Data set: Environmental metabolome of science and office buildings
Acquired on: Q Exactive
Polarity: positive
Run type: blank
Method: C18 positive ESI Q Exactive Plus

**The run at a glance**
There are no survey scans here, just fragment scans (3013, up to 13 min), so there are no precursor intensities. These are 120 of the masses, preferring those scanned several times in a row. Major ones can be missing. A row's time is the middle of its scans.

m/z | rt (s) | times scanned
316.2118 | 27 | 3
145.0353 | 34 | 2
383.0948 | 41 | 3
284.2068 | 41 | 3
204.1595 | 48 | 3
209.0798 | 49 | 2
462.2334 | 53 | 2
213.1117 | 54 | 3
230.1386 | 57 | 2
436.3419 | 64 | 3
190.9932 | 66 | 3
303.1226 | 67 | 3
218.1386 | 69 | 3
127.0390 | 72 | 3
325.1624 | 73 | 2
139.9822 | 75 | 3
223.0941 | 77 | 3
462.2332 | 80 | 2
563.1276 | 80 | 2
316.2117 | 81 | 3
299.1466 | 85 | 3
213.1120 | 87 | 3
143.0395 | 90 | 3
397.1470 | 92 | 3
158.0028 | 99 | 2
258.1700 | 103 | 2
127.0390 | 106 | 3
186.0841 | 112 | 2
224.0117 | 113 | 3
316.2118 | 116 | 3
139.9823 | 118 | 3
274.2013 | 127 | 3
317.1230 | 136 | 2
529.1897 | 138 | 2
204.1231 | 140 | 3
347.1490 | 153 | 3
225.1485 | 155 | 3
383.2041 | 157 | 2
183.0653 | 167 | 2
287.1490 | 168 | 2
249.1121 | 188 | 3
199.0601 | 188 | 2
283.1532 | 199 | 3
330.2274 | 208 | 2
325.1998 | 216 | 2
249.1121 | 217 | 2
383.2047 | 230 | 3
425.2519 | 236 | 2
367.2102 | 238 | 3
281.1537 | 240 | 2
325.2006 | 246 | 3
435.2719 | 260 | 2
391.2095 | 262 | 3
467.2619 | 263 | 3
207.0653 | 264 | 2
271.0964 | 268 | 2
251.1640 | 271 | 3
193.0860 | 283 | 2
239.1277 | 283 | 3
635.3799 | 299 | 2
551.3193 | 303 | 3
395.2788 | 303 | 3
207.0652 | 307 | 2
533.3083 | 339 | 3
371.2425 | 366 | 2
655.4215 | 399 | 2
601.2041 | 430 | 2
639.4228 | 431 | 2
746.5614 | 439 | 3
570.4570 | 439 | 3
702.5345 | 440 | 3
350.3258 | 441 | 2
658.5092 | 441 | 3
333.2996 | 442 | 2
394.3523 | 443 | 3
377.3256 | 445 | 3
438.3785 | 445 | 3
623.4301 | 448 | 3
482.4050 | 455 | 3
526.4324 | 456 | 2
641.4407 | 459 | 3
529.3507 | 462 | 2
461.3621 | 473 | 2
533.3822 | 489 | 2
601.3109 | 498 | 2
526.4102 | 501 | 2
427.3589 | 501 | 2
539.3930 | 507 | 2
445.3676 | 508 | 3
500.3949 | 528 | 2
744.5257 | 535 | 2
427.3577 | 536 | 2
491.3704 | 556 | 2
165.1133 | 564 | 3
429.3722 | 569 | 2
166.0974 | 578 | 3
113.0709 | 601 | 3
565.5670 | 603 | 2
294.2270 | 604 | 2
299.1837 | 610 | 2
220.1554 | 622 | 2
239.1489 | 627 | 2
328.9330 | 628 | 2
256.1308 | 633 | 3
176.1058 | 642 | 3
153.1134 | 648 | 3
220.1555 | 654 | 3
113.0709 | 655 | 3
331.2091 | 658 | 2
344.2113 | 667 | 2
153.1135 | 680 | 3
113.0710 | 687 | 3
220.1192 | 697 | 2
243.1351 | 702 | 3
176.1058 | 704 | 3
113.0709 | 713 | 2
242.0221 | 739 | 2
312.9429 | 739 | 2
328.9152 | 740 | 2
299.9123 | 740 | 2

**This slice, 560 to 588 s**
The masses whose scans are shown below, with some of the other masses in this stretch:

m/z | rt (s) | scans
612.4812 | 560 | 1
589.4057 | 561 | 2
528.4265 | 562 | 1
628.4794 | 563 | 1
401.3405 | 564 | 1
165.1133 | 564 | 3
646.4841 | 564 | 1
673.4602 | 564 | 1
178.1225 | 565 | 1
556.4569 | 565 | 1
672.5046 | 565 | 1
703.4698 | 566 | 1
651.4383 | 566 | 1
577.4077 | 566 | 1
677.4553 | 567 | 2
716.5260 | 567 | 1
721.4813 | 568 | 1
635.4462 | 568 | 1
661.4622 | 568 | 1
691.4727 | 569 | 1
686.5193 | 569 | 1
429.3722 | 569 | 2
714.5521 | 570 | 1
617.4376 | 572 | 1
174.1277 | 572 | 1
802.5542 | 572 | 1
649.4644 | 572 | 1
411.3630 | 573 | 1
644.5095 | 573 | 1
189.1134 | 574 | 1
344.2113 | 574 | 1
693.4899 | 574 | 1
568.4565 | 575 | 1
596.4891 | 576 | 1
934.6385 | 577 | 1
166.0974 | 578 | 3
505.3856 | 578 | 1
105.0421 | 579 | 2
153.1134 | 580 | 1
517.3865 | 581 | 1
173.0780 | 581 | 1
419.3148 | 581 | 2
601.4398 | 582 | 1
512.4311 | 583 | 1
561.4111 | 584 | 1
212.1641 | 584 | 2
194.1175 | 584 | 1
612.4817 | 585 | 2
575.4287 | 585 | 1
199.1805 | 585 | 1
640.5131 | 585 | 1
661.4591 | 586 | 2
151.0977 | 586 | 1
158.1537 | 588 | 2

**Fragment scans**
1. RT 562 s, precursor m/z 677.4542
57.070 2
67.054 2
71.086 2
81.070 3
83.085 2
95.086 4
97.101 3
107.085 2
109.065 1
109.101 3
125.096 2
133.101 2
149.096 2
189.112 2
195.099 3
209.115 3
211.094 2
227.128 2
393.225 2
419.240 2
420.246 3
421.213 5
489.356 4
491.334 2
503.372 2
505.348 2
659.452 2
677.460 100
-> By mass alone: 149.096 C10H13O+, 133.101 C10H13+, 109.101 C8H13+, 109.065 C7H9O+, 107.085 C8H11+, 97.101 C7H13+, 95.086 C7H11+, 83.085 C6H11+, 81.070 C6H9+, 71.086 C5H11+, 67.054 C5H7+, 57.070 C4H9+.

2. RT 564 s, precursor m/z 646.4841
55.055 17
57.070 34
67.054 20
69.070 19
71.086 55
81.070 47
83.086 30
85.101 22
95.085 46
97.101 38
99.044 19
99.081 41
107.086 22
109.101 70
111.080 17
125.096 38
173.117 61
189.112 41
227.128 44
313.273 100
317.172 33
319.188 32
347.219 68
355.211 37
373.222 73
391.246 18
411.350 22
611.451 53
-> Tentative composition C33H69NNaO9+. Another ion of the same compound would help confirm this. Estimated probability 0.63.
Peak formulas, by exact mass: 355.211 C19H31O6+; 313.273 C19H37O3+; 227.128 C12H19O4+; 189.112 C9H17O4+; 173.117 C9H17O3+; 111.080 C7H11O+; 109.101 C8H13+; 107.086 C8H11+; 99.081 C6H11O+; 99.044 C5H7O2+; 97.101 C7H13+; 95.085 C7H11+; 85.101 C6H13+; 83.086 C6H11+; 81.070 C6H9+; 71.086 C5H11+; 69.070 C5H9+; 67.054 C5H7+; 57.070 C4H9+; 55.055 C4H7+

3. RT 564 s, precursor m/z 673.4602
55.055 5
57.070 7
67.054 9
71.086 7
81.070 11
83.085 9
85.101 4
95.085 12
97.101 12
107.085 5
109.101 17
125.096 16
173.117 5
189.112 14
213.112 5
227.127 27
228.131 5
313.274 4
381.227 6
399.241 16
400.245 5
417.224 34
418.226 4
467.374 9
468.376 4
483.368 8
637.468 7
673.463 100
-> By mass alone: 173.117 C9H17O3+, 109.101 C8H13+, 107.085 C8H11+, 97.101 C7H13+, 95.085 C7H11+, 85.101 C6H13+, 83.085 C6H11+, 81.070 C6H9+, 71.086 C5H11+, 67.054 C5H7+, 57.070 C4H9+, 55.055 C4H7+.

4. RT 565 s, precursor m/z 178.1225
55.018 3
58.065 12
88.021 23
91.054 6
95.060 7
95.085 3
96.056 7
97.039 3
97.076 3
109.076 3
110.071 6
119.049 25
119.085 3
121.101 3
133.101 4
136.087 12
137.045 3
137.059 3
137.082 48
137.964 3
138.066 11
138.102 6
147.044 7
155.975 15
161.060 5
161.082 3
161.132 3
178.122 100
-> Likely formula C11H16NO ([M]+, ion C11H16NO+).

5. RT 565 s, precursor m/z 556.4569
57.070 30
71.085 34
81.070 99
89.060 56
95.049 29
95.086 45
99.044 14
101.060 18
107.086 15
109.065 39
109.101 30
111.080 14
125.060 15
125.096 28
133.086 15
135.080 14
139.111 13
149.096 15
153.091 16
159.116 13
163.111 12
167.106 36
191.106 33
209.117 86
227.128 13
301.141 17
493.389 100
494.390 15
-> By mass alone: 149.096 C10H13O+, 139.111 C9H15O+, 135.080 C9H11O+, 133.086 C6H13O3+, 125.060 C7H9O2+, 111.080 C7H11O+, 109.101 C8H13+, 109.065 C7H9O+, 107.086 C8H11+, 101.060 C5H9O2+, 99.044 C5H7O2+, 95.086 C7H11+, 95.049 C6H7O+, 89.060 C4H9O2+, 81.070 C6H9+, 71.085 C5H11+, 57.070 C4H9+. Commonly read as 89.060 (polyethylene glycol unit), though other structures fit.

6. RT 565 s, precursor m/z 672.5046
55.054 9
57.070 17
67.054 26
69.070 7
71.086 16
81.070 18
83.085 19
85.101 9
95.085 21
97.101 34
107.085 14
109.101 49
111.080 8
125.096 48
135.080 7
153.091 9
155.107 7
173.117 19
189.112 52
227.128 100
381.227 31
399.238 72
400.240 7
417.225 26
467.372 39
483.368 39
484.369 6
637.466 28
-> Tentative composition C37H70NO9+.
Peak formulas, by exact mass: 637.466 C37H65O8+ loss of H2O + NH3; 483.368 C28H51O6+; 467.372 C28H51O5+; 399.238 C21H35O7+; 227.128 C12H19O4+; 189.112 C9H17O4+; 173.117 C9H17O3+; 155.107 C9H15O2+; 153.091 C9H13O2+; 135.080 C9H11O+; 111.080 C7H11O+; 109.101 C8H13+; 107.085 C8H11+; 97.101 C7H13+; 95.085 C7H11+; 85.101 C6H13+; 83.085 C6H11+; 81.070 C6H9+; 71.086 C5H11+; 69.070 C5H9+; 67.054 C5H7+; 57.070 C4H9+; 55.054 C4H7+

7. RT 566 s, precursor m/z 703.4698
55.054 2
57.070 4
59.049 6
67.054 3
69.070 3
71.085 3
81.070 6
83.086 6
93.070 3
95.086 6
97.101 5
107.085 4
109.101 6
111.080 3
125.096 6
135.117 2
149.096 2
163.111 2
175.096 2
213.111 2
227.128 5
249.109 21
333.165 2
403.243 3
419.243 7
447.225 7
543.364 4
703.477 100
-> By mass alone: 149.096 C10H13O+, 135.117 C10H15+, 111.080 C7H11O+, 109.101 C8H13+, 107.085 C8H11+, 97.101 C7H13+, 95.086 C7H11+, 93.070 C7H9+, 83.086 C6H11+, 81.070 C6H9+, 71.085 C5H11+, 69.070 C5H9+, 67.054 C5H7+, 59.049 C3H7O+, 57.070 C4H9+, 55.054 C4H7+.

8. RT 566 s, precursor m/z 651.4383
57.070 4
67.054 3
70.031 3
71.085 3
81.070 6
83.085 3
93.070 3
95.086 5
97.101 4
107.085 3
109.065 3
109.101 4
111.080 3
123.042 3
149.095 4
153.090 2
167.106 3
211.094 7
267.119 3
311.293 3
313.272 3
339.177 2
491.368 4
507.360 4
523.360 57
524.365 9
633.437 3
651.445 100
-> By mass alone: 109.101 C8H13+, 97.101 C7H13+, 95.086 C7H11+, 93.070 C7H9+, 81.070 C6H9+, 71.085 C5H11+, 67.054 C5H7+, 57.070 C4H9+.

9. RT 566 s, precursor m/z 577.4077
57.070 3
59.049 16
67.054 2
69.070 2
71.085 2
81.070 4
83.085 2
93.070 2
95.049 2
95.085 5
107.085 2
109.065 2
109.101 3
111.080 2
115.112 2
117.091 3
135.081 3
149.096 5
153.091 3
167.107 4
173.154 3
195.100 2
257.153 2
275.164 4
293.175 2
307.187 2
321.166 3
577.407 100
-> By mass alone: 173.154 C10H21O2+, 167.107 C10H15O2+, 149.096 C10H13O+, 135.081 C9H11O+, 117.091 C6H13O2+, 115.112 C7H15O+, 111.080 C7H11O+, 109.101 C8H13+, 109.065 C7H9O+, 107.085 C8H11+, 95.085 C7H11+, 95.049 C6H7O+, 93.070 C7H9+, 83.085 C6H11+, 81.070 C6H9+, 71.085 C5H11+, 69.070 C5H9+, 67.054 C5H7+, 59.049 C3H7O+, 57.070 C4H9+. Formula candidates: C32H58NaO7+, score 0.31; C34H57O7+, score 0.12.

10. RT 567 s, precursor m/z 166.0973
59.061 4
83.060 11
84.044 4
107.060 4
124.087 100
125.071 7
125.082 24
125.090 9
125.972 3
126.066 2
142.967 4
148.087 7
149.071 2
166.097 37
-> Likely formula C8H11N3O ([M+H]+, ion C8H12N3O+). Estimated probability 0.90.
Candidates for C8H11N3O [M+H]+, with the chance of each: 9% N-(2,5-dimethylpyrimidin-4-yl)acetamide, CC(=O)Nc1nc(C)ncc1C (in silico); 4% CC(=O)Nc1cnc(C)nc1C (in silico); 4% CC(=O)Nc1nc(C)cnc1C (in silico); 83% not listed
Peak formulas, by exact mass: 166.097 precursor; 148.087 C8H10N3+ loss of H2O; 125.071 C6H9N2O+ loss of C2H3N; 124.087 C6H10N3+ loss of C2H2O; 84.044 C4H6NO+ loss of C4H6N2; 83.060 C4H7N2+ loss of C4H5NO

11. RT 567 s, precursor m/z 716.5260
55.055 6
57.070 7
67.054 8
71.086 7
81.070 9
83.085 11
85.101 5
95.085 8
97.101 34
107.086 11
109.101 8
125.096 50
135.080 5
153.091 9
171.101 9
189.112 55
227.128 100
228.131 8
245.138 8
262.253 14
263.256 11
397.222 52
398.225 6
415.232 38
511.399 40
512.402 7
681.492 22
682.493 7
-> By mass alone: 171.101 C9H15O3+, 153.091 C9H13O2+, 135.080 C9H11O+, 109.101 C8H13+, 107.086 C8H11+, 97.101 C7H13+, 95.085 C7H11+, 85.101 C6H13+, 83.085 C6H11+, 81.070 C6H9+, 71.086 C5H11+, 67.054 C5H7+, 57.070 C4H9+, 55.055 C4H7+.

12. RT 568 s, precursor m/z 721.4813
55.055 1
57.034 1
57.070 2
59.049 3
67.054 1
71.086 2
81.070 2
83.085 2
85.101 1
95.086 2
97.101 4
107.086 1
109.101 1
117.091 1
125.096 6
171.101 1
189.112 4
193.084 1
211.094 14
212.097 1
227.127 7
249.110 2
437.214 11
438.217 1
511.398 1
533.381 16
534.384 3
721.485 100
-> By mass alone: 171.101 C9H15O3+, 117.091 C6H13O2+, 109.101 C8H13+, 107.086 C8H11+, 97.101 C7H13+, 95.086 C7H11+, 85.101 C6H13+, 83.085 C6H11+, 81.070 C6H9+, 71.086 C5H11+, 67.054 C5H7+, 59.049 C3H7O+, 57.070 C4H9+, 57.034 C3H5O+, 55.055 C4H7+.

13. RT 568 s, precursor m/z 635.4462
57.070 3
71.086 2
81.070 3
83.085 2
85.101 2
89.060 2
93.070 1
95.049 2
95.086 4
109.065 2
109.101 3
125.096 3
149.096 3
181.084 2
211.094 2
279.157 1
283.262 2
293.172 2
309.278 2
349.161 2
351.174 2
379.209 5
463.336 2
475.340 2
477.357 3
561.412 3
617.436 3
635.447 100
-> Likely formula C35H64O8 ([M+Na]+, ion C35H64NaO8+). Estimated probability 0.90.
Peak formulas, by exact mass: 635.447 precursor; 617.436 C35H62NaO7+ loss of H2O; 561.412 C32H58NaO6+ loss of C3H6O2; 477.357 C29H49O5+; 475.340 C27H48NaO5+; 379.209 C19H32NaO6+; 349.161 C17H26NaO6+; 309.278 C20H37O2+; 293.172 C15H26NaO4+; 283.262 C18H35O2+; 279.157 C14H24NaO4+; 211.094 C9H16NaO4+; 181.084 C8H14NaO3+; 149.096 C10H13O+; 109.101 C8H13+; 109.065 C7H9O+; 95.086 C7H11+; 95.049 C6H7O+; 93.070 C7H9+; 85.101 C6H13+; 83.085 C6H11+; 81.070 C6H9+; 71.086 C5H11+; 57.070 C4H9+

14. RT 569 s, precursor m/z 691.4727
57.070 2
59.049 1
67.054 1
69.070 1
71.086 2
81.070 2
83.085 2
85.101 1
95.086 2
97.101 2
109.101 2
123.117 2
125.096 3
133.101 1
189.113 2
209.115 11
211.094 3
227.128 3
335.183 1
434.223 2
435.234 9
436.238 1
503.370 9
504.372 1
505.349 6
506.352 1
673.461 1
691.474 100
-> Tentative composition C38H68NaO9+.
Peak formulas, by exact mass: 691.474 precursor; 505.349 C28H50NaO6+; 503.370 C29H52NaO5+; 435.234 C22H36NaO7+; 335.183 C17H28NaO5+; 227.128 C12H19O4+; 211.094 C9H16NaO4+; 209.115 C10H18NaO3+; 189.113 C9H17O4+; 133.101 C10H13+; 123.117 C9H15+; 109.101 C8H13+; 97.101 C7H13+; 95.086 C7H11+; 85.101 C6H13+; 83.085 C6H11+; 81.070 C6H9+; 71.086 C5H11+; 69.070 C5H9+; 67.054 C5H7+; 59.049 C3H7O+; 57.070 C4H9+

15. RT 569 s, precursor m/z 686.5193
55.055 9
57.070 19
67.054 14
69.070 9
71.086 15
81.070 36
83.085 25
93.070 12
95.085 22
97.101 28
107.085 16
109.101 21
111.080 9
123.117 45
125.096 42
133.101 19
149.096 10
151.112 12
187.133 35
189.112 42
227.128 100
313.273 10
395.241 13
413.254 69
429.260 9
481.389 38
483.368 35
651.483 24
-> Tentative composition C38H72NO9+.
Peak formulas, by exact mass: 651.483 C38H67O8+ loss of H2O + NH3; 483.368 C28H51O6+; 481.389 C29H53O5+; 413.254 C22H37O7+; 313.273 C19H37O3+; 227.128 C12H19O4+; 189.112 C9H17O4+; 187.133 C10H19O3+; 151.112 C10H15O+; 149.096 C10H13O+; 133.101 C10H13+; 123.117 C9H15+; 111.080 C7H11O+; 109.101 C8H13+; 107.085 C8H11+; 97.101 C7H13+; 95.085 C7H11+; 93.070 C7H9+; 83.085 C6H11+; 81.070 C6H9+; 71.086 C5H11+; 69.070 C5H9+; 67.054 C5H7+; 57.070 C4H9+; 55.055 C4H7+

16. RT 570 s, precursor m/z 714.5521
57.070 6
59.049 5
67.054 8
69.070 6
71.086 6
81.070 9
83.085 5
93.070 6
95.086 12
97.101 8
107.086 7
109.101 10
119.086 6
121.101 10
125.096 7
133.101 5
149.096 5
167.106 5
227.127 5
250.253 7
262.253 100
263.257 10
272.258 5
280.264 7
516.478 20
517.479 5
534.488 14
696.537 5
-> A weak lead: HexCer 34:2;O3, C40H75NO9, [M+H]+. Estimated probability 0.60.
Peak formulas, by exact mass: 534.488 C34H64NO3+; 516.478 C34H62NO2+; 280.264 C18H34NO+; 272.258 C16H34NO2+; 262.253 C18H32N+; 250.253 C17H32N+; 227.127 C12H19O4+; 167.106 C10H15O2+; 149.096 C10H13O+; 133.101 C10H13+; 119.086 C9H11+; 109.101 C8H13+; 107.086 C8H11+; 97.101 C7H13+; 95.086 C7H11+; 93.070 C7H9+; 83.085 C6H11+; 81.070 C6H9+; 71.086 C5H11+; 69.070 C5H9+; 67.054 C5H7+; 59.049 C3H7O+; 57.070 C4H9+

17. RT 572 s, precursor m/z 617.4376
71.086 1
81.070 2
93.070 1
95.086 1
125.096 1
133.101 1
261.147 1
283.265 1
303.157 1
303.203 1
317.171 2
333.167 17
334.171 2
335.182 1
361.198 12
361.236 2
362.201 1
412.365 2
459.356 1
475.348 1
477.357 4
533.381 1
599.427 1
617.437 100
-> Likely formula C35H62O7 ([M+Na]+, ion C35H62NaO7+). Another ion of the same compound would help confirm this. Estimated probability 0.78.
Peak formulas, by exact mass: 617.437 precursor; 599.427 C35H60NaO6+ loss of H2O; 533.381 C30H54NaO6+ loss of C5H8O; 361.198 C19H30NaO5+; 335.182 C17H28NaO5+; 333.167 C17H26NaO5+; 261.147 C14H22NaO3+; 95.086 C7H11+; 81.070 C6H9+; 71.086 C5H11+

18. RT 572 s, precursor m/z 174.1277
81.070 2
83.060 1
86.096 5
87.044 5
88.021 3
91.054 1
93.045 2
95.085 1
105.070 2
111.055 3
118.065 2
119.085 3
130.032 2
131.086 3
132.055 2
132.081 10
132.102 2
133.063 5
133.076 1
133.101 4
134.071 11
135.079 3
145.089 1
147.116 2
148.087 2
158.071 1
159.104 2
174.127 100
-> Tentative composition C12H16N+.

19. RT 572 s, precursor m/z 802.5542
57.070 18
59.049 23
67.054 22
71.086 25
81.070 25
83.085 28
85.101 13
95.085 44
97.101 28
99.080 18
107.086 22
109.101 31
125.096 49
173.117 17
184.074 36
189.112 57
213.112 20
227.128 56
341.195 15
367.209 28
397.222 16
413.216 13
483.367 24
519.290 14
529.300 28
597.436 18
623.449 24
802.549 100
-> By mass alone: 173.117 C9H17O3+, 109.101 C8H13+, 107.086 C8H11+, 99.080 C6H11O+, 97.101 C7H13+, 95.085 C7H11+, 85.101 C6H13+, 83.085 C6H11+, 81.070 C6H9+, 71.086 C5H11+, 67.054 C5H7+, 59.049 C3H7O+, 57.070 C4H9+.

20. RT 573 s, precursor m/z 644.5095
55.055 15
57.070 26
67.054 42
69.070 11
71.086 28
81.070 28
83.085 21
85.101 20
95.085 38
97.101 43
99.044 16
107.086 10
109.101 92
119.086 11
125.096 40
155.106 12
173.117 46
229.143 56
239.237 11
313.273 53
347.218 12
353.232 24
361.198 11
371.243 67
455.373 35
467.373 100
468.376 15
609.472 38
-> Tentative composition C36H70NO8+.
Peak formulas, by exact mass: 609.472 C36H65O7+ loss of H2O + NH3; 467.373 C28H51O5+; 455.373 C27H51O5+; 371.243 C20H35O6+; 353.232 C20H33O5+; 313.273 C19H37O3+; 239.237 C16H31O+; 229.143 C12H21O4+; 173.117 C9H17O3+; 155.106 C9H15O2+; 119.086 C9H11+; 109.101 C8H13+; 107.086 C8H11+; 99.044 C5H7O2+; 97.101 C7H13+; 95.085 C7H11+; 85.101 C6H13+; 83.085 C6H11+; 81.070 C6H9+; 71.086 C5H11+; 69.070 C5H9+; 67.054 C5H7+; 57.070 C4H9+; 55.055 C4H7+

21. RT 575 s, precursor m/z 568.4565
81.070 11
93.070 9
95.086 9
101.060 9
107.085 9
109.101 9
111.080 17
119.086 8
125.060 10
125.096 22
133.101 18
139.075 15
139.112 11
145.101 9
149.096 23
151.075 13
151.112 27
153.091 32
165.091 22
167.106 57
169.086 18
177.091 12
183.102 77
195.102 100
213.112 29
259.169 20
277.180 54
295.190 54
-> Likely formula C33H58O6 ([M+NH4]+, ion C33H62NO6+). Estimated probability 0.98.
Peak formulas, by exact mass: 295.190 C17H27O4+; 277.180 C17H25O3+; 259.169 C17H23O2+; 213.112 C11H17O4+; 195.102 C11H15O3+; 183.102 C10H15O3+; 177.091 C11H13O2+; 169.086 C9H13O3+; 167.106 C10H15O2+; 165.091 C10H13O2+; 153.091 C9H13O2+; 151.112 C10H15O+; 151.075 C9H11O2+; 149.096 C10H13O+; 145.101 C11H13+; 139.112 C9H15O+; 139.075 C8H11O2+; 133.101 C10H13+; 125.060 C7H9O2+; 119.086 C9H11+; 111.080 C7H11O+; 109.101 C8H13+; 107.085 C8H11+; 101.060 C5H9O2+; 95.086 C7H11+; 93.070 C7H9+; 81.070 C6H9+

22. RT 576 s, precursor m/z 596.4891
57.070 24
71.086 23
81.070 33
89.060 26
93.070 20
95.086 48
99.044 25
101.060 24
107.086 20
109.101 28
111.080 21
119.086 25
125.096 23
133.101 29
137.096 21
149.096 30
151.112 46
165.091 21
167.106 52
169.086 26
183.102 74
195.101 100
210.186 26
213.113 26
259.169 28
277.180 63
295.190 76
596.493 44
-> The ion is C35H66NO6+. Estimated probability 0.98.
Peak formulas, by exact mass: 596.493 precursor; 295.190 C17H27O4+; 277.180 C17H25O3+; 259.169 C17H23O2+; 213.113 C11H17O4+; 210.186 C13H24NO+; 195.101 C11H15O3+; 183.102 C10H15O3+; 169.086 C9H13O3+; 167.106 C10H15O2+; 165.091 C10H13O2+; 151.112 C10H15O+; 149.096 C10H13O+; 137.096 C9H13O+; 133.101 C10H13+; 119.086 C9H11+; 111.080 C7H11O+; 109.101 C8H13+; 107.086 C8H11+; 101.060 C5H9O2+; 99.044 C5H7O2+; 95.086 C7H11+; 93.070 C7H9+; 81.070 C6H9+; 71.086 C5H11+; 57.070 C4H9+

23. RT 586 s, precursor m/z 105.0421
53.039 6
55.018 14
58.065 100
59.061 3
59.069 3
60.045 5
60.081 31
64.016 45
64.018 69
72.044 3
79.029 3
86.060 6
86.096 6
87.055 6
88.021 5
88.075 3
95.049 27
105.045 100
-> By mass alone: 53.039 C4H5+.

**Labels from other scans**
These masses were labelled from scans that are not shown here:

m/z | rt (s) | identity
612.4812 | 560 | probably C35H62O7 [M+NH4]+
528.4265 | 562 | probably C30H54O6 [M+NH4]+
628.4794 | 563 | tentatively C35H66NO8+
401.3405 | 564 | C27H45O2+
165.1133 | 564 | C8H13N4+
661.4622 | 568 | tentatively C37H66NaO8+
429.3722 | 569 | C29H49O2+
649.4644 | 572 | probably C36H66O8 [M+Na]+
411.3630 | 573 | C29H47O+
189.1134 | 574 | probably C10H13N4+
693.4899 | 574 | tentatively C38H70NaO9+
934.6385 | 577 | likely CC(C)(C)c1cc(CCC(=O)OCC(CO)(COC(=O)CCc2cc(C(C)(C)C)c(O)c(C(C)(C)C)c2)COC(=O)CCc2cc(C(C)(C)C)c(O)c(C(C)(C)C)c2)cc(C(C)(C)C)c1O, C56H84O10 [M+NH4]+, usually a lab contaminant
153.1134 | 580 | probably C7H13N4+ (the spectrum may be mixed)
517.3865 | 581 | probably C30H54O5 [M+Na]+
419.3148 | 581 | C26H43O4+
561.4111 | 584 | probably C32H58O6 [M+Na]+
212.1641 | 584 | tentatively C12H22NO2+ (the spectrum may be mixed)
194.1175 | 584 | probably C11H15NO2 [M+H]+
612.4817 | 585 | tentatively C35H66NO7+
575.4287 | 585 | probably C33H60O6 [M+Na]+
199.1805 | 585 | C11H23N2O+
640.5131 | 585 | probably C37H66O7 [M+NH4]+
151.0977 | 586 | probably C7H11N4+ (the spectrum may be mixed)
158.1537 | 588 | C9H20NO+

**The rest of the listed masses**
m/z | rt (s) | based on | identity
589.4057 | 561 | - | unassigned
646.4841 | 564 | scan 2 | tentatively C33H69NNaO9+
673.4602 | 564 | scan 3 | unassigned
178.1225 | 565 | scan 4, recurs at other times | probably C11H16NO [M]+ (perhaps background, or a peak's tail)
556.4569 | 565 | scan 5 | unassigned
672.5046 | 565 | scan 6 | tentatively C37H70NO9+
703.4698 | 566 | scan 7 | unassigned
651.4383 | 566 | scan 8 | unassigned
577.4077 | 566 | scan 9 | unassigned
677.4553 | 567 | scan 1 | unassigned
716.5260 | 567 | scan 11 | unassigned
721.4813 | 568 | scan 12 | unassigned
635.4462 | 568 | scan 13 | probably C35H64O8 [M+Na]+
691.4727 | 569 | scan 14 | tentatively C38H68NaO9+
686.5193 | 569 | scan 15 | tentatively C38H72NO9+
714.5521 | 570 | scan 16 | tentatively HexCer 34:2;O3, C40H75NO9 [M+H]+
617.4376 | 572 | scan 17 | probably C35H62O7 [M+Na]+
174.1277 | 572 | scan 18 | tentatively C12H16N+
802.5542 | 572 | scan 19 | unassigned
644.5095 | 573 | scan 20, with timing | probably [M+NH4]+ of the molecule that gives 649.4644 (C36H66O8)
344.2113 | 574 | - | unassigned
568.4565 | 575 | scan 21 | probably C33H58O6 [M+NH4]+
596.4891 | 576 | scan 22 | C35H66NO6+
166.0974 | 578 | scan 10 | probably C8H11N3O [M+H]+
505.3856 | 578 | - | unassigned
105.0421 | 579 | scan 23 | unassigned
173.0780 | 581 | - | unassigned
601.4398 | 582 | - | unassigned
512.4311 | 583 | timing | probably [M+NH4]+ of the molecule that gives 517.3865 (C30H54O5)
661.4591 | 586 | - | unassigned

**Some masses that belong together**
- At 572 s, 2 masses probably come from one molecule, C36H66O8: 649.4644 [M+Na]+ and 644.5095 [M+NH4]+.
- At 581 s, 2 masses probably come from one molecule, C30H54O5: 517.3865 [M+Na]+ and 512.4311 [M+NH4]+.